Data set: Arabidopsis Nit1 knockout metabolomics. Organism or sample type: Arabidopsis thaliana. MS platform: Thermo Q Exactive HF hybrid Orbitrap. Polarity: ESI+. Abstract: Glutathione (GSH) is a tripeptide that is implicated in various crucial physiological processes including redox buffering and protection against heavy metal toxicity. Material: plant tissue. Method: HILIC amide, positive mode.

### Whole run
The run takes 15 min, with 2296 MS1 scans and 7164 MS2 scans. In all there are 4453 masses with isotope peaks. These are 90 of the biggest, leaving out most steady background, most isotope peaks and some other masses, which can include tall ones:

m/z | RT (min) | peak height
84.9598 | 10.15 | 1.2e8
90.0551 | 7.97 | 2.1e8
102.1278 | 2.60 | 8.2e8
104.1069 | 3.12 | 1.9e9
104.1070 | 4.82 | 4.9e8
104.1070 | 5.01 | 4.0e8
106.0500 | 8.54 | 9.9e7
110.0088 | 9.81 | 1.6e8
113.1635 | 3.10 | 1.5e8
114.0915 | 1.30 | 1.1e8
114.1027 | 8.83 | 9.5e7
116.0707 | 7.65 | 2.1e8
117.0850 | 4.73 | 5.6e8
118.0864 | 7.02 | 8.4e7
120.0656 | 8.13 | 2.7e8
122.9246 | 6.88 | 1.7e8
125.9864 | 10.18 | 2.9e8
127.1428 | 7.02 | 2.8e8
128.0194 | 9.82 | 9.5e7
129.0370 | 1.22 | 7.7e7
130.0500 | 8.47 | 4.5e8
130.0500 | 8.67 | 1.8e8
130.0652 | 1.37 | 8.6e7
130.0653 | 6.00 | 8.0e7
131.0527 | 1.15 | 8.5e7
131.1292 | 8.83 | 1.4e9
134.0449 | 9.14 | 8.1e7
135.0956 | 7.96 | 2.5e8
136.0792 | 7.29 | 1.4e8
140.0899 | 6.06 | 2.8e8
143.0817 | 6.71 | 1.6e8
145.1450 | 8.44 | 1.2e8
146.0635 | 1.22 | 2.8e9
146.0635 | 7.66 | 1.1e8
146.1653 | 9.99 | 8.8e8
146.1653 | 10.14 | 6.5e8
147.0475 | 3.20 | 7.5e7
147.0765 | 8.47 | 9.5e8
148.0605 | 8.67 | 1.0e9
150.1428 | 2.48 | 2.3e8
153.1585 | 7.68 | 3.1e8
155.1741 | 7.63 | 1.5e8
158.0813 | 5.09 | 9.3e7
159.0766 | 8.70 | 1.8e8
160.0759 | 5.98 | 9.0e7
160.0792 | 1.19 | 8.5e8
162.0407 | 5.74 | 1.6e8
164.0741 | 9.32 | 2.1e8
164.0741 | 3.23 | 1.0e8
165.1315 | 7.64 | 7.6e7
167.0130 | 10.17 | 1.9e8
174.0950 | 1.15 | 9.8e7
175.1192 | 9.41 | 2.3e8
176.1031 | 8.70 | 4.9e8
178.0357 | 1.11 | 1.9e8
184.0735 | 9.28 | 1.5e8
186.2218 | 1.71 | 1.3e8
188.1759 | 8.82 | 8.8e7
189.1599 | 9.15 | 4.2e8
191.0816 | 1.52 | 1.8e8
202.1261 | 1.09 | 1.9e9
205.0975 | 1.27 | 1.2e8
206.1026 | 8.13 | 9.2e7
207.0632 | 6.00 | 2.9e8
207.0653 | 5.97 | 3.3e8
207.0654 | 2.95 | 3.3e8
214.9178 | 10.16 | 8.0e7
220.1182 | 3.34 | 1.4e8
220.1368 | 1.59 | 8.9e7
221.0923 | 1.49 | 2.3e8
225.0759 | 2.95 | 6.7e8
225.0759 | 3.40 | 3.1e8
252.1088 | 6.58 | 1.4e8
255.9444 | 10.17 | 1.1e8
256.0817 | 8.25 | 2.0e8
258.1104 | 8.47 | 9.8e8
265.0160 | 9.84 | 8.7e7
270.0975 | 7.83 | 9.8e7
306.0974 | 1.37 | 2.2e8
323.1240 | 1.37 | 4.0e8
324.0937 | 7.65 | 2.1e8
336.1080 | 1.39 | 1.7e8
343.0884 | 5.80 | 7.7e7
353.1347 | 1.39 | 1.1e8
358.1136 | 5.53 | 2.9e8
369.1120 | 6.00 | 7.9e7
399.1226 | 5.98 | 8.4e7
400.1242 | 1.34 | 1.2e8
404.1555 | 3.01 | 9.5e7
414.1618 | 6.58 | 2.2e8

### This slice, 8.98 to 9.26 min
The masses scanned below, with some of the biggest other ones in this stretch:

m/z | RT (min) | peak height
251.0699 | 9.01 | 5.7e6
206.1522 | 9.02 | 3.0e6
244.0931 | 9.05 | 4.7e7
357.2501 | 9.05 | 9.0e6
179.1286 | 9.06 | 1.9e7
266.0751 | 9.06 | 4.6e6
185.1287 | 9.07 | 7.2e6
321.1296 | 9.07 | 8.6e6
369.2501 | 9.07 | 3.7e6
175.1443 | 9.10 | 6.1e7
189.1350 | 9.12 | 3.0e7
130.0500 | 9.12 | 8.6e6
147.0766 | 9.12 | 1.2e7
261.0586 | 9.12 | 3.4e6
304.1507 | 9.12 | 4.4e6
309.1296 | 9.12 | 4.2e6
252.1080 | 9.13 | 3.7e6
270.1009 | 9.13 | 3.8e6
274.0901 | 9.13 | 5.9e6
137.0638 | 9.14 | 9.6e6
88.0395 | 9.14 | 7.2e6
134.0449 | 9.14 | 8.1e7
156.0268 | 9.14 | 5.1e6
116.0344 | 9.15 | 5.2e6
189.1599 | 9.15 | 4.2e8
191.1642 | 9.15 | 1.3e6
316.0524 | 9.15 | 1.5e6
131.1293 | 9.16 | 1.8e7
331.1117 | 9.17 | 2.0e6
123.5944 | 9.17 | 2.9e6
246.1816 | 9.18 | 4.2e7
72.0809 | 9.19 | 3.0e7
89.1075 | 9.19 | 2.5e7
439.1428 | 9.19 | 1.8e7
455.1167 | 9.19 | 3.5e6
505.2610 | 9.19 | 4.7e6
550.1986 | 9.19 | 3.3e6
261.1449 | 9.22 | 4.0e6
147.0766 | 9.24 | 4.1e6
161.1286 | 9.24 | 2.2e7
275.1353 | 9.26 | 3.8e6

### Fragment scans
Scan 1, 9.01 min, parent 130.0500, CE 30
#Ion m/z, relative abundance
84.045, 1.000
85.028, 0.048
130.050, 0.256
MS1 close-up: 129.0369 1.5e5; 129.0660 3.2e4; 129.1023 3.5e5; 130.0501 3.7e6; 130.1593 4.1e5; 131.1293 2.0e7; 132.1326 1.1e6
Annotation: Composition C5H8NO3+; not identified further. Class: Carboxylic acids and derivatives.
Annotated peaks:
84.045 C4H6NO+ (loss of CH2O2)
85.028 C4H5O2+ (loss of CH3NO)
130.050 C5H8NO3+ precursor

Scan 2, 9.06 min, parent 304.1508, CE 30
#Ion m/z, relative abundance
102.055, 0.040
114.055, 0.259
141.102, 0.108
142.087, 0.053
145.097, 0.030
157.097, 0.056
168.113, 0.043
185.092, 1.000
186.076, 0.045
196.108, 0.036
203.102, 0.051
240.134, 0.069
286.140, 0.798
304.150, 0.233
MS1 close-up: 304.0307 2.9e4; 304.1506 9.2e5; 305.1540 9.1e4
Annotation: [M+H]+ of C12H21N3O6, probably Nicotianamine, NC(CCNC(CCN1CCC1C(=O)O)C(=O)O)C(=O)O.
Annotated peaks:
114.055 C5H8NO2+ (piece *CN1CCC1C(=O)O)
141.102 C7H13N2O+ (loss of C5H9NO5)
142.087 C7H12NO2+ (loss of C5H10N2O4)
157.097 C7H13N2O2+ (loss of C5H9NO4)
168.113 C8H14N3O+ (loss of C4H8O5)
185.092 C8H13N2O3+ (loss of C4H9NO3)
186.076 C8H12NO4+ (piece *C(CCN1CCC1C(=O)O)C(=O)O)
203.102 C8H15N2O4+ (loss of C4H7NO2)
240.134 C11H18N3O3+ (loss of CH2O2 + H2O)
286.140 C12H20N3O5+ (loss of H2O)
304.150 C12H22N3O6+ precursor
Candidates for C12H21N3O6 [M+H]+, with the chance of each:
Nicotianamine, NC(CCNC(CCN1CCC1C(=O)O)C(=O)O)C(=O)O (76%)
not listed (24%)

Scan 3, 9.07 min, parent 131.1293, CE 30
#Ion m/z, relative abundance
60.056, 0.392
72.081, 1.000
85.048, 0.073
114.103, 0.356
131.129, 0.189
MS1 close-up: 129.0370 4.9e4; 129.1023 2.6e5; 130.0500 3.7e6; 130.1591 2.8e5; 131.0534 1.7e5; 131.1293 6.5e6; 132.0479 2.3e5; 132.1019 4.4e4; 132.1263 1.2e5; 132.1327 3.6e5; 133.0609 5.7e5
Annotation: Tentatively Agmatine, N=C(N)NCCCCN (C5H14N4, [M+H]+).
Annotated peaks:
72.081 C4H10N+ (loss of CH5N3)
114.103 C5H12N3+ (loss of NH3)
131.129 C5H15N4+ precursor
Candidates for C5H14N4 [M+H]+, with the chance of each:
Agmatine, N=C(N)NCCCCN (58%)
not listed (42%)

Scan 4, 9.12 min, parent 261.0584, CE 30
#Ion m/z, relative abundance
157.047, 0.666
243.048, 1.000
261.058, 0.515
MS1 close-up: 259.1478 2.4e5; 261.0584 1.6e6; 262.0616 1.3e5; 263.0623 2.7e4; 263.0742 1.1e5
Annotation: Ion C8H14NaO8+, likely [M+Na]+ of C8H14O8; structure open.
Annotated peaks:
157.047 C5H10NaO4+ (loss of C3H4O4)
243.048 C8H12NaO7+ (loss of H2O)
261.058 C8H14NaO8+ precursor
Candidates for C8H14O8 [M+Na]+, with the chance of each:
3-Deoxy-manno-oct-2-ulosonic acid, O=C(O)C1(O)CC(O)C(O)C(C(O)CO)O1 (29%)
O=C(O)C1(O)CC(O)C(C(O)C(O)CO)O1 (4%)
CC(O)C(O)C(O)C(O)C(O)C(=O)C(=O)O (in silico) (3%)
not listed (64%)

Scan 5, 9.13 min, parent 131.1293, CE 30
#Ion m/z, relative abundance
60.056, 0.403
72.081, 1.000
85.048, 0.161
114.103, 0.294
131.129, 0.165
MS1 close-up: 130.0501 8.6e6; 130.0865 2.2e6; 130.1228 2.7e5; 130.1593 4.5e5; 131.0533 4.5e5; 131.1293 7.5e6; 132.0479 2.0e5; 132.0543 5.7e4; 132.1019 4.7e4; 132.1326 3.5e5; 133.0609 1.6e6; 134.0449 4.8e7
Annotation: Likely Agmatine, N=C(N)NCCCCN or a close isomer (C5H14N4, [M+H]+).
Annotated peaks:
72.081 C4H10N+ (loss of CH5N3)
114.103 C5H12N3+ (loss of NH3)
131.129 C5H15N4+ precursor
Candidates for C5H14N4 [M+H]+, with the chance of each:
Agmatine, N=C(N)NCCCCN (45%)
not listed (55%)

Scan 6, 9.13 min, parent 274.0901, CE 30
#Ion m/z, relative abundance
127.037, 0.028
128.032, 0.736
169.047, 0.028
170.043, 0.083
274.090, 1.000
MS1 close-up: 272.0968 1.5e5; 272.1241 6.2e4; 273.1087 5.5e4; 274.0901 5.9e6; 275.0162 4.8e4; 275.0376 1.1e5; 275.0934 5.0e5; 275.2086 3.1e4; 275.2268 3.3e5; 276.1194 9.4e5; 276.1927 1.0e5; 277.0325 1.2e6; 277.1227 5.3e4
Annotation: Ion C9H17NNaO7+, likely [M+Na]+ of C9H17NO7; structure open.
Annotated peaks:
128.032 C3H7NNaO3+ (loss of C6H10O4)
170.043 C5H9NNaO4+ (loss of C4H8O3)
274.090 C9H17NNaO7+ precursor
Candidates for C9H17NO7 [M+Na]+, with the chance of each:
CC1OC(OCC(N)C(=O)O)C(O)C(O)C1O (28%)
CC1OC(NC(CO)C(=O)O)C(O)C(O)C1O (11%)
not listed (61%)

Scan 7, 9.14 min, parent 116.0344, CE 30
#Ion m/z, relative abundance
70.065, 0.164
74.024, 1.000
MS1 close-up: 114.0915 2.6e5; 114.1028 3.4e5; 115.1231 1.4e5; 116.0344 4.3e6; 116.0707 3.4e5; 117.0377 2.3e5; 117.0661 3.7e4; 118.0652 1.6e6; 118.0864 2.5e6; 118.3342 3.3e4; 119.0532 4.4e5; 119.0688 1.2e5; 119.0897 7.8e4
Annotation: Composition C4H6NO3+; not identified further.
Annotated peaks:
74.024 C2H4NO2+ (loss of C2H2O)
Candidates for C4H5NO3 [M+H]+, with the chance of each:
3-aminooxolane-2,5-dione, NC1CC(=O)OC1=O (22%)
4-oxoazetidine-2-carboxylic acid, O=C1CC(C(=O)O)N1 (5%)
not listed (73%)

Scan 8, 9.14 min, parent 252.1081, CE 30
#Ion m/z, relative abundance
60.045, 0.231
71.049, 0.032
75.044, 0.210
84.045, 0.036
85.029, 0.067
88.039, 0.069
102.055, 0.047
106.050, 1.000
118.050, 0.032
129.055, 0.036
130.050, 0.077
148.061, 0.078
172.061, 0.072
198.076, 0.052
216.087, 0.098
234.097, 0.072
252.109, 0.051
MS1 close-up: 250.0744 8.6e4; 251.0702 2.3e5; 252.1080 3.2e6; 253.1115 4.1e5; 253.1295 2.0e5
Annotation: Comes out with scan 6, and together they fit one molecule, C9H17NO7, as [M+Na]+ there and [M+H]+ here. That would make the ion C9H18NO7+.
Annotated peaks:
60.045 C2H6NO+ (loss of C7H12O6)
75.044 C3H7O2+ (loss of C6H11NO5)
85.029 C4H5O2+ (loss of C5H13NO5)
88.039 C3H6NO2+ (loss of C6H12O5)
102.055 C4H8NO2+ (loss of C5H10O5)
106.050 C3H8NO3+ (loss of C6H10O4)
130.050 C5H8NO3+ (loss of C4H10O4)
148.061 C5H10NO4+ (loss of C4H8O3)
172.061 C7H10NO4+
198.076 C9H12NO4+ (loss of 3 H2O)
216.087 C9H14NO5+ (loss of 2 H2O)
234.097 C9H16NO6+ (loss of H2O)
252.109 C9H18NO7+ precursor
Candidates for C9H17NO7 [M+H]+, with the chance of each:
CC1OC(NC(CO)C(=O)O)C(O)C(O)C1O (38%)
CC1OC(OCC(N)C(=O)O)C(O)C(O)C1O (13%)
not listed (49%)

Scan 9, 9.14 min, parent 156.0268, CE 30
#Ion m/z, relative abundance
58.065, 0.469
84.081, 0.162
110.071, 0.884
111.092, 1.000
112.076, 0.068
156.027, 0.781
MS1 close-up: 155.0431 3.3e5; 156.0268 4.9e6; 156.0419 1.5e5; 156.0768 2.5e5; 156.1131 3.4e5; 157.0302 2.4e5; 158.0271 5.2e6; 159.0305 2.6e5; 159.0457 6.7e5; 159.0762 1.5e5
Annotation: Ion formula probably C4H7NNaO4+. Much of the strong signal is not assigned to this ion.

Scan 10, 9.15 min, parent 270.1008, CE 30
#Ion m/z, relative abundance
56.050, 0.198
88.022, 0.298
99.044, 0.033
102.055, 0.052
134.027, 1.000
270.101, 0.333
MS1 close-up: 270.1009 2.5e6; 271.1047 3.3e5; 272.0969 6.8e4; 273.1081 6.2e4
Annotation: Ion C9H20NO6S+, likely [M+H]+ of C9H19NO6S; structure open.
Annotated peaks:
56.050 C3H6N+
88.022 C3H6NS+ (loss of C6H14O6)
102.055 C4H8NO2+ (loss of C5H12O4S)
134.027 C4H8NO2S+ (loss of C5H12O4)
270.101 C9H20NO6S+ precursor
Candidates for C9H19NO6S [M+H]+, with the chance of each:
NC(CCSCC(O)C(O)C(O)CO)C(=O)O (in silico) (18%)
not listed (82%)

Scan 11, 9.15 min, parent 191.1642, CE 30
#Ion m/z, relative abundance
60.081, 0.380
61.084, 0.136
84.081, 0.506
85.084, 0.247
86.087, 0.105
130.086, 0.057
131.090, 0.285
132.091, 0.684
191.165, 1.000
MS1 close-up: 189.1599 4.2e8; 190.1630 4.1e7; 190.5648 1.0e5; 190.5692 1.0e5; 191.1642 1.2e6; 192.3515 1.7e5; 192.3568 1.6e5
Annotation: Neutral losses: C3H9N to 132.091.

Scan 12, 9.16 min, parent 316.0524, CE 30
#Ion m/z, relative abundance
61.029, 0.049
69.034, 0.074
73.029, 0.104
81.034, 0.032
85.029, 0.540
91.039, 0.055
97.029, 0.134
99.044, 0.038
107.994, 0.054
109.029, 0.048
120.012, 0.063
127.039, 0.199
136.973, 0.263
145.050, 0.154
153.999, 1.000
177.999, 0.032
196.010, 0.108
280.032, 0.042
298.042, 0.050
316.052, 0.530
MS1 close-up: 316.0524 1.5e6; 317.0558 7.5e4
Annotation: Tentatively NC(CSSC1OC(CO)C(O)C(O)C1O)C(=O)O (C9H17NO7S2, [M+H]+).
Annotated peaks:
61.029 C2H5O2+
69.034 C4H5O+
73.029 C3H5O2+
85.029 C4H5O2+
91.039 C3H7O3+
97.029 C5H5O2+
109.029 C6H5O2+
120.012 C3H6NO2S+ (loss of C6H12O5S)
127.039 C6H7O3+
145.050 C6H9O4+ (loss of C3H9NO3S2)
153.999 C3H8NO2S2+ (loss of C6H10O5)
196.010 C5H10NO3S2+ (loss of C4H8O4)
280.032 C9H14NO5S2+ (loss of 2 H2O)
298.042 C9H16NO6S2+ (loss of H2O)
316.052 C9H18NO7S2+ precursor
Candidates for C9H17NO7S2 [M+H]+, with the chance of each:
NC(CSSC1OC(CO)C(O)C(O)C1O)C(=O)O (62%)
not listed (38%)

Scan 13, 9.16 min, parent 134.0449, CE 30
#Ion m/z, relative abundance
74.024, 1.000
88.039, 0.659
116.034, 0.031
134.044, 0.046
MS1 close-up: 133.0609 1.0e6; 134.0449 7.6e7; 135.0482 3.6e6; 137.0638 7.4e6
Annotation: Aspartic acid, NC(CC(=O)O)C(=O)O; C4H7NO4, [M+H]+. No standard was run.
Annotated peaks:
74.024 C2H4NO2+ (loss of C2H4O2)
88.039 C3H6NO2+ (loss of CH2O2)
134.044 C4H8NO4+ precursor
Candidates for C4H7NO4 [M+H]+, with the chance of each:
Aspartic acid, NC(CC(=O)O)C(=O)O (97%)
not listed (3%)

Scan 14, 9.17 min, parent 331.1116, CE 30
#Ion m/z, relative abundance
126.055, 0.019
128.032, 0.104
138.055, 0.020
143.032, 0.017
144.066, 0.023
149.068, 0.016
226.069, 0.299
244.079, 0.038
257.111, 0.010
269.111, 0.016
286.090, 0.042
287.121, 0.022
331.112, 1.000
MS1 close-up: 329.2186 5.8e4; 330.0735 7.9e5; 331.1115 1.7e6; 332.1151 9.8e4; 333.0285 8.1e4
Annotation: Ion C11H20N2NaO8+, likely [M+Na]+ of C11H20N2O8; structure open. Class: Organooxygen compounds.
Annotated peaks:
126.055 C6H8NO2+
128.032 C3H7NNaO3+
138.055 C7H8NO2+
143.032 C4H8NaO4+ (loss of C7H12N2O4)
144.066 C6H10NO3+ (loss of C5H10NNaO5)
149.068 C6H10N2NaO+ (loss of C5H10O7)
226.069 C8H13NNaO5+ (loss of C3H7NO3)
244.079 C8H15NNaO6+ (loss of C3H5NO2)
269.111 C10H18N2NaO5+ (loss of CH2O3)
286.090 C10H17NNaO7+ (loss of CH3NO)
287.121 C10H20N2NaO6+ (loss of CO2)
331.112 C11H20N2NaO8+ precursor
Candidates for C11H20N2O8 [M+Na]+, with the chance of each:
Tn Antigen, CC(=O)NC1C(OCC(N)C(=O)O)OC(CO)C(O)C1O (48%)
CC(=O)NC1C(NC(CO)C(=O)O)OC(CO)C(O)C1O (4%)
not listed (48%)

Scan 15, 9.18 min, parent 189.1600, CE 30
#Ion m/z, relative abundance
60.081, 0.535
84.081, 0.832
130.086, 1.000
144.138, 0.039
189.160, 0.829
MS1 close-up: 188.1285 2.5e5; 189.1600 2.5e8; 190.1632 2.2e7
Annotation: Composition C9H21N2O2+; not identified further.
Annotated peaks:
60.081 C3H10N+ (loss of C6H11NO2)
84.081 C5H10N+ (loss of C4H11NO2)
130.086 C6H12NO2+ (loss of C3H9N)
189.160 C9H21N2O2+ precursor

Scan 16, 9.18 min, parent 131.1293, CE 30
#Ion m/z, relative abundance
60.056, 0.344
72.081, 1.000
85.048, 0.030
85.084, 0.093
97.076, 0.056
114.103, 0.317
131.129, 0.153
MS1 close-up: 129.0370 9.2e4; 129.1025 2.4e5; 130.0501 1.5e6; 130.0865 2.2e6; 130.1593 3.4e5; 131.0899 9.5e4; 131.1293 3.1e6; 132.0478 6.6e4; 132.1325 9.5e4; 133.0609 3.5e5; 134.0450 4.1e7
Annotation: Tentatively Agmatine, N=C(N)NCCCCN (C5H14N4, [M+H]+).
Annotated peaks:
72.081 C4H10N+ (loss of CH5N3)
114.103 C5H12N3+ (loss of NH3)
131.129 C5H15N4+ precursor
Candidates for C5H14N4 [M+H]+, with the chance of each:
Agmatine, N=C(N)NCCCCN (58%)
not listed (42%)

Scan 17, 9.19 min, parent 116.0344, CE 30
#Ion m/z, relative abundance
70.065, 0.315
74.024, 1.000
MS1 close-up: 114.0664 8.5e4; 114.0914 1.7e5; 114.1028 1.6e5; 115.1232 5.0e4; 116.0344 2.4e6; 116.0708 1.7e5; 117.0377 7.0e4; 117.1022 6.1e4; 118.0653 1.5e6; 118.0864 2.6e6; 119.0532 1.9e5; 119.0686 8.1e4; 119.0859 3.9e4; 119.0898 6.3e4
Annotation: Elutes with scan 13, and together they fit one molecule, C4H7NO4, as [M+H]+ there and [M+H-H2O]+ here. The ion is then C4H6NO3+.
Annotated peaks:
74.024 C2H4NO2+ (loss of C2H2O)
Candidates for C4H5NO3 [M+H]+, with the chance of each:
3-aminooxolane-2,5-dione, NC1CC(=O)OC1=O (22%)
4-oxoazetidine-2-carboxylic acid, O=C1CC(C(=O)O)N1 (5%)
not listed (73%)

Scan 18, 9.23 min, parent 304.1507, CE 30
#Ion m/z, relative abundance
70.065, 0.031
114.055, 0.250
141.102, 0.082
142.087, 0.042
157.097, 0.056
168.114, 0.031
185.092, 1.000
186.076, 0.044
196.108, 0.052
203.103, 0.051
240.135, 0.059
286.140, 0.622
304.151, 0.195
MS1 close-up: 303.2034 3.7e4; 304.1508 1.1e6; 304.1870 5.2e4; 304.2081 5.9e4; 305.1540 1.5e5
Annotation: [M+H]+ of C12H21N3O6, probably Nicotianamine, NC(CCNC(CCN1CCC1C(=O)O)C(=O)O)C(=O)O.
Annotated peaks:
114.055 C5H8NO2+ (piece *CN1CCC1C(=O)O)
141.102 C7H13N2O+ (loss of C5H9NO5)
142.087 C7H12NO2+ (loss of C5H10N2O4)
157.097 C7H13N2O2+ (loss of C5H9NO4)
185.092 C8H13N2O3+ (loss of C4H9NO3)
186.076 C8H12NO4+ (piece *C(CCN1CCC1C(=O)O)C(=O)O)
196.108 C9H14N3O2+ (loss of C3H8O4)
203.103 C8H15N2O4+ (loss of C4H7NO2)
240.135 C11H18N3O3+ (loss of CH2O2 + H2O)
286.140 C12H20N3O5+ (loss of H2O)
304.151 C12H22N3O6+ precursor
Candidates for C12H21N3O6 [M+H]+, with the chance of each:
Nicotianamine, NC(CCNC(CCN1CCC1C(=O)O)C(=O)O)C(=O)O (76%)
not listed (24%)

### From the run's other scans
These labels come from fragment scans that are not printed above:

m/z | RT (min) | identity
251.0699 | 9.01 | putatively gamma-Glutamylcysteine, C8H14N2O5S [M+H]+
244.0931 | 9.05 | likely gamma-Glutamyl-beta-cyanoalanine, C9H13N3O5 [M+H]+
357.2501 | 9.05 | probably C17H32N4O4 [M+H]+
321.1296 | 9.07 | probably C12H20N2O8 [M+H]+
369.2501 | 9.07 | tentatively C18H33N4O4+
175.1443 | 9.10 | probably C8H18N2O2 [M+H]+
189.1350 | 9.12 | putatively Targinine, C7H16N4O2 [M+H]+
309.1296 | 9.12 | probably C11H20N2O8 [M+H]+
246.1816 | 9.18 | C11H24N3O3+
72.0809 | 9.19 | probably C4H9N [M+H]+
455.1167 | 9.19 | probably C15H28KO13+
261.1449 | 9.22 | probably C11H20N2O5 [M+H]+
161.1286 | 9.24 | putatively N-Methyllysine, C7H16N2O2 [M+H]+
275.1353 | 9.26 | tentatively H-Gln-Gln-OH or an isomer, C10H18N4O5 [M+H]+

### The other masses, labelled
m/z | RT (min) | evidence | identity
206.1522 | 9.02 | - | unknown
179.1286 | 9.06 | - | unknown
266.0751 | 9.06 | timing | probably [M+Na]+ of the molecule that gives 244.0931 (likely gamma-Glutamyl-beta-cyanoalanine)
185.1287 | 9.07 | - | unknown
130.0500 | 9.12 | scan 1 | C5H8NO3+
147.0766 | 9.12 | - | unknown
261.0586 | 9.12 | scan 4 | probably C8H14O8 [M+Na]+
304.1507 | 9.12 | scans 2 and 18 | likely Nicotianamine, C12H21N3O6 [M+H]+
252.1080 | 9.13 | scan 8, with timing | probably [M+H]+ of the molecule that gives 274.0901 (C9H17NO7)
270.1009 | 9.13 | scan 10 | probably C9H19NO6S [M+H]+
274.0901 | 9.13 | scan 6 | probably C9H17NO7 [M+Na]+
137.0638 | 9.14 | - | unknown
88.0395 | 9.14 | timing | probably an in-source fragment of the molecule that gives 134.0449 (Aspartic acid)
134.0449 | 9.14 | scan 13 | Aspartic acid, C4H7NO4 [M+H]+
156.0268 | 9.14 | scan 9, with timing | probably [M+Na]+ of the molecule that gives 134.0449 (Aspartic acid)
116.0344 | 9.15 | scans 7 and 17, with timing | probably [M+H-H2O]+ of the molecule that gives 134.0449 (Aspartic acid)
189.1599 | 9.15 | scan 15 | C9H21N2O2+
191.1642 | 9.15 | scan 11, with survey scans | probably an isotope peak of 189.1599
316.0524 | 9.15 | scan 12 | tentatively NC(CSSC1OC(CO)C(O)C(O)C1O)C(=O)O, C9H17NO7S2 [M+H]+
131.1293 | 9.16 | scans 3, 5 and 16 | likely Agmatine or an isomer, C5H14N4 [M+H]+
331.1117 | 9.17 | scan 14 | probably C11H20N2O8 [M+Na]+
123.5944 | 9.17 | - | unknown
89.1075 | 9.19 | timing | probably [M+NH4]+ of the molecule that gives 72.0809 (C4H9N)
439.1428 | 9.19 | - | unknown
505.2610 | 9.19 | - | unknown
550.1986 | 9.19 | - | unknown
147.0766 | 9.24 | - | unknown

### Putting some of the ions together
- At 9.05 min, 2 masses probably come from one molecule, likely gamma-Glutamyl-beta-cyanoalanine (C9H13N3O5): 244.0931 [M+H]+ and 266.0751 [M+Na]+.
- At 9.13 min, 2 masses probably come from one molecule, C9H17NO7: 274.0901 [M+Na]+ and 252.1080 [M+H]+.
- At 9.14 min, 4 masses probably come from one molecule, Aspartic acid (C4H7NO4): 134.0449 [M+H]+, 156.0268 [M+Na]+, 116.0344 [M+H-H2O]+ and 88.0395 fragment.
- At 9.19 min, 2 masses probably come from one molecule, C4H9N: 72.0809 [M+H]+ and 89.1075 [M+NH4]+.